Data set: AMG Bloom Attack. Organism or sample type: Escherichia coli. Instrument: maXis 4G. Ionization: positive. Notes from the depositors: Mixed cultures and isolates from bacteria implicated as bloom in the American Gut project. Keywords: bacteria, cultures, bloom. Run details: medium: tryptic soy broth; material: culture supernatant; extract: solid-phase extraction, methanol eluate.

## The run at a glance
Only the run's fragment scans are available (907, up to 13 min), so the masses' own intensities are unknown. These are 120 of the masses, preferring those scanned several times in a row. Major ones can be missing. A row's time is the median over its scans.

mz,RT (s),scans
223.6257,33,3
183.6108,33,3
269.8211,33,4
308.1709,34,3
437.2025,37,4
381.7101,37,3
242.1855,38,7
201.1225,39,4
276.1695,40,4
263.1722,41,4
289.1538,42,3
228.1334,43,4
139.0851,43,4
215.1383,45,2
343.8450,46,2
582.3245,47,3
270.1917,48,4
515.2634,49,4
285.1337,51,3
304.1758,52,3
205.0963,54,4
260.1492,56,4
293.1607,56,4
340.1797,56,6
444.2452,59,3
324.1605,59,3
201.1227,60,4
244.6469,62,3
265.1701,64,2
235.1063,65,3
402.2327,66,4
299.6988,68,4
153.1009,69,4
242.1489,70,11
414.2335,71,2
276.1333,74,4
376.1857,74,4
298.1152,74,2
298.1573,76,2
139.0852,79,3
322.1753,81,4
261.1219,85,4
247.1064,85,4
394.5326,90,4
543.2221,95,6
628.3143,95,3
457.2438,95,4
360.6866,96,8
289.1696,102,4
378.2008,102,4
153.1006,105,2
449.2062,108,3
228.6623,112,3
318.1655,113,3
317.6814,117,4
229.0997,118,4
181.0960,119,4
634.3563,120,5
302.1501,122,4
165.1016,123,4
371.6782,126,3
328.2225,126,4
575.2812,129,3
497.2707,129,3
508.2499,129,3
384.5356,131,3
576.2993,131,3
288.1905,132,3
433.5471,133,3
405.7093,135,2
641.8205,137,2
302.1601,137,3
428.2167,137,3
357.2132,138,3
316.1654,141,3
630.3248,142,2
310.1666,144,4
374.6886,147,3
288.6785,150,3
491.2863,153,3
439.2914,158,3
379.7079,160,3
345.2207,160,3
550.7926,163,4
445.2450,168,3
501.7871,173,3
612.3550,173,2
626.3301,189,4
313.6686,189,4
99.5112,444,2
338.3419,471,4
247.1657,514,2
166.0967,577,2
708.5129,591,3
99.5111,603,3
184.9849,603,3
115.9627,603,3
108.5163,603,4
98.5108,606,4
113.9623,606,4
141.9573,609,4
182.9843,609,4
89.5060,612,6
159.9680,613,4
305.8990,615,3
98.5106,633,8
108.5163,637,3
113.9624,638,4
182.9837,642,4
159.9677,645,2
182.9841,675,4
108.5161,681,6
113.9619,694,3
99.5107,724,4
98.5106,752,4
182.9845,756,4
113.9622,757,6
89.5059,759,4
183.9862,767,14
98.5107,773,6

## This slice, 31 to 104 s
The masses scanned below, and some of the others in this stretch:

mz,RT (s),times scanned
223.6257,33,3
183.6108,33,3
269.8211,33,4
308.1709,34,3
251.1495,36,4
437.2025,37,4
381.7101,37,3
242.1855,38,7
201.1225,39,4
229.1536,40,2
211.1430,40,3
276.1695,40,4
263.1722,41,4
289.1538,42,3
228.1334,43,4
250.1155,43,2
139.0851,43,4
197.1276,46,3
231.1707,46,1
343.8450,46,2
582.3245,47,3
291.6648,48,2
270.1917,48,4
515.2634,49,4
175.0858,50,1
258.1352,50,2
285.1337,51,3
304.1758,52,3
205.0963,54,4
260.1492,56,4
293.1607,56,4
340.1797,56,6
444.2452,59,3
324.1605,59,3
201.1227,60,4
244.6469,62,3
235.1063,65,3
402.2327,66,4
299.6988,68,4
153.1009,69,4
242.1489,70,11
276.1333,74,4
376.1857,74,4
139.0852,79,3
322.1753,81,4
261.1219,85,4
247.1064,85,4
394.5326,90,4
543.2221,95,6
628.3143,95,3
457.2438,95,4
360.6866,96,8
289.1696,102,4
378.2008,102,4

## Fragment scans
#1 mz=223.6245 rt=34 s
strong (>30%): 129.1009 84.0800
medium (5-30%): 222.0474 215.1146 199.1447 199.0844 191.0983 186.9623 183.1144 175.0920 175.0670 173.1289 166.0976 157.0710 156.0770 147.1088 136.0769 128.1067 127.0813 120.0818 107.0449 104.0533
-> Unknown.

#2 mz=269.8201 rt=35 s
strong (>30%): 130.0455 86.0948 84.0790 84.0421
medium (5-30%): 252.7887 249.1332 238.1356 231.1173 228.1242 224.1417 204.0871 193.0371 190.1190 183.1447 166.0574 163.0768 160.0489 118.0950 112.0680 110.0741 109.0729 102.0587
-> Not annotated.

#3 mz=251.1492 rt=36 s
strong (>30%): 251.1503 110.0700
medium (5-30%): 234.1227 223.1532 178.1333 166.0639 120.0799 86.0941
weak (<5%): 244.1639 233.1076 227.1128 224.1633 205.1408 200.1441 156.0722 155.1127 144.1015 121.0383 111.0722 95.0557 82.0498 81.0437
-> Best ion formula, uncertain: C12H19N4O2+. Estimated probability 0.62. Class: Carboxylic acids and derivatives.
Peak assignments:
  81.0437 = C4H5N2+ (C8H14N2O2 lost)
  110.0700 = C5H8N3+ (C7H11NO2 lost)
  120.0799 = C8H10N+ (C4H9N3O2 lost)
  121.0383 = C6H5N2O+ (C6H14N2O lost)
  144.1015 = C7H14NO2+ (C5H5N3 lost)
  178.1333 = C10H16N3+ (C2H3NO2 lost)
  223.1532 = C11H19N4O+ (CO lost)
  234.1227 = C12H16N3O2+ (NH3 lost)
  251.1503 = precursor

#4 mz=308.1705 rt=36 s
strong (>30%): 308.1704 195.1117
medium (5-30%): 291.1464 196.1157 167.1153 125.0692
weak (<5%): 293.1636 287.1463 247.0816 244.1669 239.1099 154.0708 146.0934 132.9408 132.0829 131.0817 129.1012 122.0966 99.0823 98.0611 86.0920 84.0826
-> C14H22N5O3+; most likely C14H21N5O3 as [M+H]+. No structure assigned. Estimated probability 0.78.
Peak assignments:
  195.1117 = C10H15N2O2+ (C4H7N3O lost)
  291.1464 = C14H19N4O3+ (NH3 lost)
  308.1704 = precursor

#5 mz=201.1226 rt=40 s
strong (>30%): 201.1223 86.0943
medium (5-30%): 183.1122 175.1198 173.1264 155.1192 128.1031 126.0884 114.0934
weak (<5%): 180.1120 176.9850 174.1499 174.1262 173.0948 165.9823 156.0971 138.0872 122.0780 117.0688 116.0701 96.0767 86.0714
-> C9H17N2O3+; most likely C9H16N2O3 as [M+H]+. No structure assigned.

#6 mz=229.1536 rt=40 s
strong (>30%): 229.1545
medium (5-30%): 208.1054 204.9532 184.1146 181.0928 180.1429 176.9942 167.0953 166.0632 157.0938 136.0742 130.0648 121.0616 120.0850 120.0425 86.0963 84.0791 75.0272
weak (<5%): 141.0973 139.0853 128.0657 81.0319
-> Best ion formula, uncertain: C11H21N2O3+. A better scan would help confirm this.

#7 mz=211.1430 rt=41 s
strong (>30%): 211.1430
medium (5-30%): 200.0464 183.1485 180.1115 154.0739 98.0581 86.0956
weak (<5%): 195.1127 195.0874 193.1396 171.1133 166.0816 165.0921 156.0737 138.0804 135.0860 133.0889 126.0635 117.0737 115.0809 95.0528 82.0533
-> Best ion formula, uncertain: C11H19N2O2+.

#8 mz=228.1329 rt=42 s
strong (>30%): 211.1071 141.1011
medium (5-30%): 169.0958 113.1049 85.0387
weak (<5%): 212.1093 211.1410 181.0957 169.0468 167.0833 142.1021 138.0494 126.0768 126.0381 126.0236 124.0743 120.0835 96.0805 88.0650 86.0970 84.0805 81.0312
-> C10H18N3O3+; most likely C10H17N3O3 as [M+H]+. No structure assigned. Estimated probability 0.88. Class: Carboxylic acids and derivatives.
Peak assignments:
  85.0387 = C3H5N2O+ (C7H13NO2 lost)
  141.1011 = C7H13N2O+ (C3H5NO2 lost)
  169.0958 = C8H13N2O2+ (C2H5NO lost)
  211.1071 = C10H15N2O3+ (NH3 lost)
Structure candidates for C10H17N3O3 [M+H]+, most likely first:
  Cordycedipeptide A, CCC(C)C1NC(=O)C(CC(N)=O)NC1=O (39%)
  CC(C)CC1NC(=O)C(CC(N)=O)NC1=O (20%)
  none of these (41%)

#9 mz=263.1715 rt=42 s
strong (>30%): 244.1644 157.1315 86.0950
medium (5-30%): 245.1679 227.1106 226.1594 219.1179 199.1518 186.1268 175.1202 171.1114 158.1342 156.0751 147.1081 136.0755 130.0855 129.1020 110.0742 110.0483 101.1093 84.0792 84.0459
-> Low-mass fragments fit 86.0950 C5H12N+, 84.0792 C5H10N+.

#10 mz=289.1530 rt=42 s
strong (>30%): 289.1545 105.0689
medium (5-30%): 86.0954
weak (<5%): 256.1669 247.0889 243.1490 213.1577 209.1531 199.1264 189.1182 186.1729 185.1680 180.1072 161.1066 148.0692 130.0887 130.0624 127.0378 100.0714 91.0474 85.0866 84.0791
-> Best ion formula, uncertain: C16H21N2O3+. A better scan would help confirm this. Estimated probability 0.73.
Peak assignments:
  84.0791 = C5H10N+
  86.0954 = C5H12N+
  105.0689 = C8H9+ (C8H12N2O3 lost)
  127.0378 = C6H7O3+ (C10H14N2 lost)
  289.1545 = precursor

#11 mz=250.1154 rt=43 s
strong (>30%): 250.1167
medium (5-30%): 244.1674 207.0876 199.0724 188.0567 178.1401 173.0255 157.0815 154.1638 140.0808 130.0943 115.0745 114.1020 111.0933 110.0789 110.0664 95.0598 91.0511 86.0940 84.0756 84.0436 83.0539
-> Elutes with scan 8, and the two masses fit one molecule, C10H17N3O3, as [M+H]+ there and [M+Na]+ here. The ion is then C10H17N3NaO3+.

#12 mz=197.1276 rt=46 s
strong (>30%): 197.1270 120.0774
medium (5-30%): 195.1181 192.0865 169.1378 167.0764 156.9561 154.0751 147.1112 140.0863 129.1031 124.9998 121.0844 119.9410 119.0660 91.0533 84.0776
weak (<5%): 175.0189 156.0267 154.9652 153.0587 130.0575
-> The ion is C10H17N2O2+. A better scan would help confirm this.

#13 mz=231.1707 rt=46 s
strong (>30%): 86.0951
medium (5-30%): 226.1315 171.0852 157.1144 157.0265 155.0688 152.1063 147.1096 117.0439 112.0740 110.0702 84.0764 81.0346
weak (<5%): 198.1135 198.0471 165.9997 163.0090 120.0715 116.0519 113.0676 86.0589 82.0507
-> C11H23N2O3+; most likely C11H22N2O3 as [M+H]+. No structure assigned. Estimated probability 0.74.
Peak assignments:
  81.0346 = C5H5O+
  86.0589 = C4H8NO+ (C7H15NO2 lost)
  86.0951 = C5H12N+ (C6H11NO3 lost)
  112.0740 = C6H10NO+ (C5H13NO2 lost)
  152.1063 = C9H14NO+

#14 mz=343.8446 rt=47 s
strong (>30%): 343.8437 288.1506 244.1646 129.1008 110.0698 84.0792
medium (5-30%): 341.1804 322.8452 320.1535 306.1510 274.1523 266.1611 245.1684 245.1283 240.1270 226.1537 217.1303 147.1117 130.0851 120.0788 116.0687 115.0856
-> Low-mass fragments fit 116.0687 C5H10NO2+, 115.0856 C5H11N2O+, 84.0792 C5H10N+.

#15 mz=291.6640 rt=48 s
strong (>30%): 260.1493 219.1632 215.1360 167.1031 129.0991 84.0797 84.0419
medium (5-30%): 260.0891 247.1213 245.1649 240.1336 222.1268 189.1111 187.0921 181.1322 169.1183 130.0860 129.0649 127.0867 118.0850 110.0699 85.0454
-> Low-mass fragments fit 84.0797 C5H10N+.

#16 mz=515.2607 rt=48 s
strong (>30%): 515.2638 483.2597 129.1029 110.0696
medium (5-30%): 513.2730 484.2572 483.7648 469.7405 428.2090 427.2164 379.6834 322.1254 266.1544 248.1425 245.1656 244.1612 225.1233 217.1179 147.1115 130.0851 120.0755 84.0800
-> Low-mass fragments fit 147.1115 C6H15N2O2+, 84.0800 C5H10N+.

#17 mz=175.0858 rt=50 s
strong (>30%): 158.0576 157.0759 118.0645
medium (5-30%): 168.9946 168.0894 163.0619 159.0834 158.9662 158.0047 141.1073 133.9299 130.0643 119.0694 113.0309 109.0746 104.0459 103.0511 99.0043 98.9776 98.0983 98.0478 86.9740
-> C10H11N2O+; most likely C10H10N2O as [M+H]+. No structure assigned. A better scan would help confirm this. Estimated probability 0.93.
Peak assignments:
  109.0746 = C6H9N2+ (C4H2O lost)
  118.0645 = C8H8N+ (C2H3NO lost)
  130.0643 = C9H8N+ (CH3NO lost)
  157.0759 = C10H9N2+ (H2O lost)
Structure candidates for C10H10N2O [M+H]+, most likely first:
  2-amino-1-(1H-indol-3-yl)ethanone, NCC(=O)c1c[nH]c2ccccc12 (30%)
  none of these (70%)

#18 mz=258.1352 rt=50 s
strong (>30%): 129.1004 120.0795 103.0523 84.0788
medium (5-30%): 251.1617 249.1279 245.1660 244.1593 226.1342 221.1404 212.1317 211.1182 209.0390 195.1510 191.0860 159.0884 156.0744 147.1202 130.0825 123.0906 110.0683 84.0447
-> Low-mass fragments fit 84.0447 C4H6NO+.

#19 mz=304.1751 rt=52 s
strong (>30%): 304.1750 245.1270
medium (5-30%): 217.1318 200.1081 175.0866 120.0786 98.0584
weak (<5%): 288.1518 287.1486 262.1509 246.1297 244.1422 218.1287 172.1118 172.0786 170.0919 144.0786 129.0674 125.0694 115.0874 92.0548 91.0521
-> [M+H]+ of C15H21N5O2; probably N=C(N)NCCCC1NC(=O)C(Cc2ccccc2)NC1=O or a near isomer. Estimated probability 0.77.
Peak assignments:
  115.0874 = C5H11N2O+ (C10H11N3O lost)
  172.1118 = C12H14N+ (C3H8N4O2 lost)
  175.0866 = C10H11N2O+ (C5H11N3O lost)
  200.1081 = C13H14NO+ (C2H8N4O lost)
  217.1318 = C13H17N2O+ (C2H5N3O lost)
  218.1287 = C12H16N3O+ (C3H6N2O lost)
  244.1422 = C14H18N3O+ (CH4N2O lost)
  245.1270 = C14H17N2O2+ (CH5N3 lost)
  287.1486 = C15H19N4O2+ (NH3 lost)
  304.1750 = precursor

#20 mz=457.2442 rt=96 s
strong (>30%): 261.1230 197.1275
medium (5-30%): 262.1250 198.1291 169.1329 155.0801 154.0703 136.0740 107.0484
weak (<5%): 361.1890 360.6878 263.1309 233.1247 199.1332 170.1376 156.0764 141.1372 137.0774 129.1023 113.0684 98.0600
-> [M+H]+ of C24H32N4O5; a weak lead is Mabetailiamide, CC(C)C1NC(=O)C2CCCN2C(=O)C(Cc2ccc(O)cc2)NC(=O)C2CCCN2C1=O or something close to it. Estimated probability 0.59.
Peak assignments:
  107.0484 = C7H7O+
  154.0703 = C4H12NO5+
  155.0801 = C7H11N2O2+
  169.1329 = C9H17N2O+
  197.1275 = C10H17N2O2+
  261.1230 = C14H17N2O3+ (C10H16N2O2 lost)

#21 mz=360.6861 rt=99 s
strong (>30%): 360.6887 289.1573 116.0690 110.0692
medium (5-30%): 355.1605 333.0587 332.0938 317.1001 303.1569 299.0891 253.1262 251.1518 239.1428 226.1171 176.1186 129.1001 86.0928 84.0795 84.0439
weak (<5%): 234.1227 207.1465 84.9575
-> Low-mass fragments fit 116.0690 C5H10NO2+, 84.0795 C5H10N+.

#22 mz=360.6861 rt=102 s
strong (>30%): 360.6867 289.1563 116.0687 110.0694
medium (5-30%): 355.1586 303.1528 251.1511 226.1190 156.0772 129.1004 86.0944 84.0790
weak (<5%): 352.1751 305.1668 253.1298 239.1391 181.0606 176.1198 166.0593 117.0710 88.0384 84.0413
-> Low-mass fragments fit 116.0687 C5H10NO2+, 84.0790 C5H10N+.

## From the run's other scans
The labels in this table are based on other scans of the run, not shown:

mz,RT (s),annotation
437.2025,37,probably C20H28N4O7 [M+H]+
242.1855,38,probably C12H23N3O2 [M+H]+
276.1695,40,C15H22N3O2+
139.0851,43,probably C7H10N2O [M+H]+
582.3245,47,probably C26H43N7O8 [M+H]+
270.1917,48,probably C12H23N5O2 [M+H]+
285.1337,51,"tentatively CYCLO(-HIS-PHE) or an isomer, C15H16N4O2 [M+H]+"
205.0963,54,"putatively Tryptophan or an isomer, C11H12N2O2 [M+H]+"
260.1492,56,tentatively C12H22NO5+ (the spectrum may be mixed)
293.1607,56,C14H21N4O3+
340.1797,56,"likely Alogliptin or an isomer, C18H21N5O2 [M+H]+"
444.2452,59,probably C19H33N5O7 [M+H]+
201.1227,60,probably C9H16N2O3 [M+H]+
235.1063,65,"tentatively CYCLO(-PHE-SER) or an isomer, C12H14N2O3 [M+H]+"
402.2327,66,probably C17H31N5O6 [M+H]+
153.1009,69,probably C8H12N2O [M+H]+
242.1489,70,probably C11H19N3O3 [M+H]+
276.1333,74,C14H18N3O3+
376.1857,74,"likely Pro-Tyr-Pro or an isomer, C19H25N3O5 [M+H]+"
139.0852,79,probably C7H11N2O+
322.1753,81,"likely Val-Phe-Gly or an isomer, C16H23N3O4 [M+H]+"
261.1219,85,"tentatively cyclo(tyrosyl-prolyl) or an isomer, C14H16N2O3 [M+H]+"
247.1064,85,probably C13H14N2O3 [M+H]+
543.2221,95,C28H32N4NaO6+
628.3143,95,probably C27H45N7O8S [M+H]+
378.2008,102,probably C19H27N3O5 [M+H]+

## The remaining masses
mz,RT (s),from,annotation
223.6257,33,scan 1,not assigned
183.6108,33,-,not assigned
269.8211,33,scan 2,not assigned
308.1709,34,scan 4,probably C14H21N5O3 [M+H]+
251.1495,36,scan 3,tentatively C12H19N4O2+
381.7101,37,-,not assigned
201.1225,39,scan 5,probably C9H16N2O3 [M+H]+
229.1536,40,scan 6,tentatively C11H21N2O3+
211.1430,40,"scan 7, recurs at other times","tentatively C11H19N2O2+ (perhaps background, or a peak's tail)"
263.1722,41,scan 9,not assigned
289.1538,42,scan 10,tentatively C16H21N2O3+
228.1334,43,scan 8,probably C10H17N3O3 [M+H]+
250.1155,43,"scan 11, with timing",probably [M+Na]+ of the molecule that gives 228.1334 (C10H17N3O3)
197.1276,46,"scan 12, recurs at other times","probably C10H17N2O2+ (perhaps background, or a peak's tail)"
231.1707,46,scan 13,probably C11H22N2O3 [M+H]+
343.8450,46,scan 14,not assigned
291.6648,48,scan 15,not assigned
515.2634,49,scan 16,not assigned
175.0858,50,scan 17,probably C10H10N2O [M+H]+
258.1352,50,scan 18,not assigned
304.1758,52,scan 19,"likely N=C(N)NCCCC1NC(=O)C(Cc2ccccc2)NC1=O or an isomer, C15H21N5O2 [M+H]+"
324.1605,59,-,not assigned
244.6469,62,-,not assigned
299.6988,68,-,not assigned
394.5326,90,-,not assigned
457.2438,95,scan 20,"tentatively Mabetailiamide or an isomer, C24H32N4O5 [M+H]+"
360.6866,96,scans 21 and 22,not assigned
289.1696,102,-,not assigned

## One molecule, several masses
- At 43 s, 2 masses probably come from one molecule, C10H17N3O3: 228.1334 [M+H]+ and 250.1155 [M+Na]+.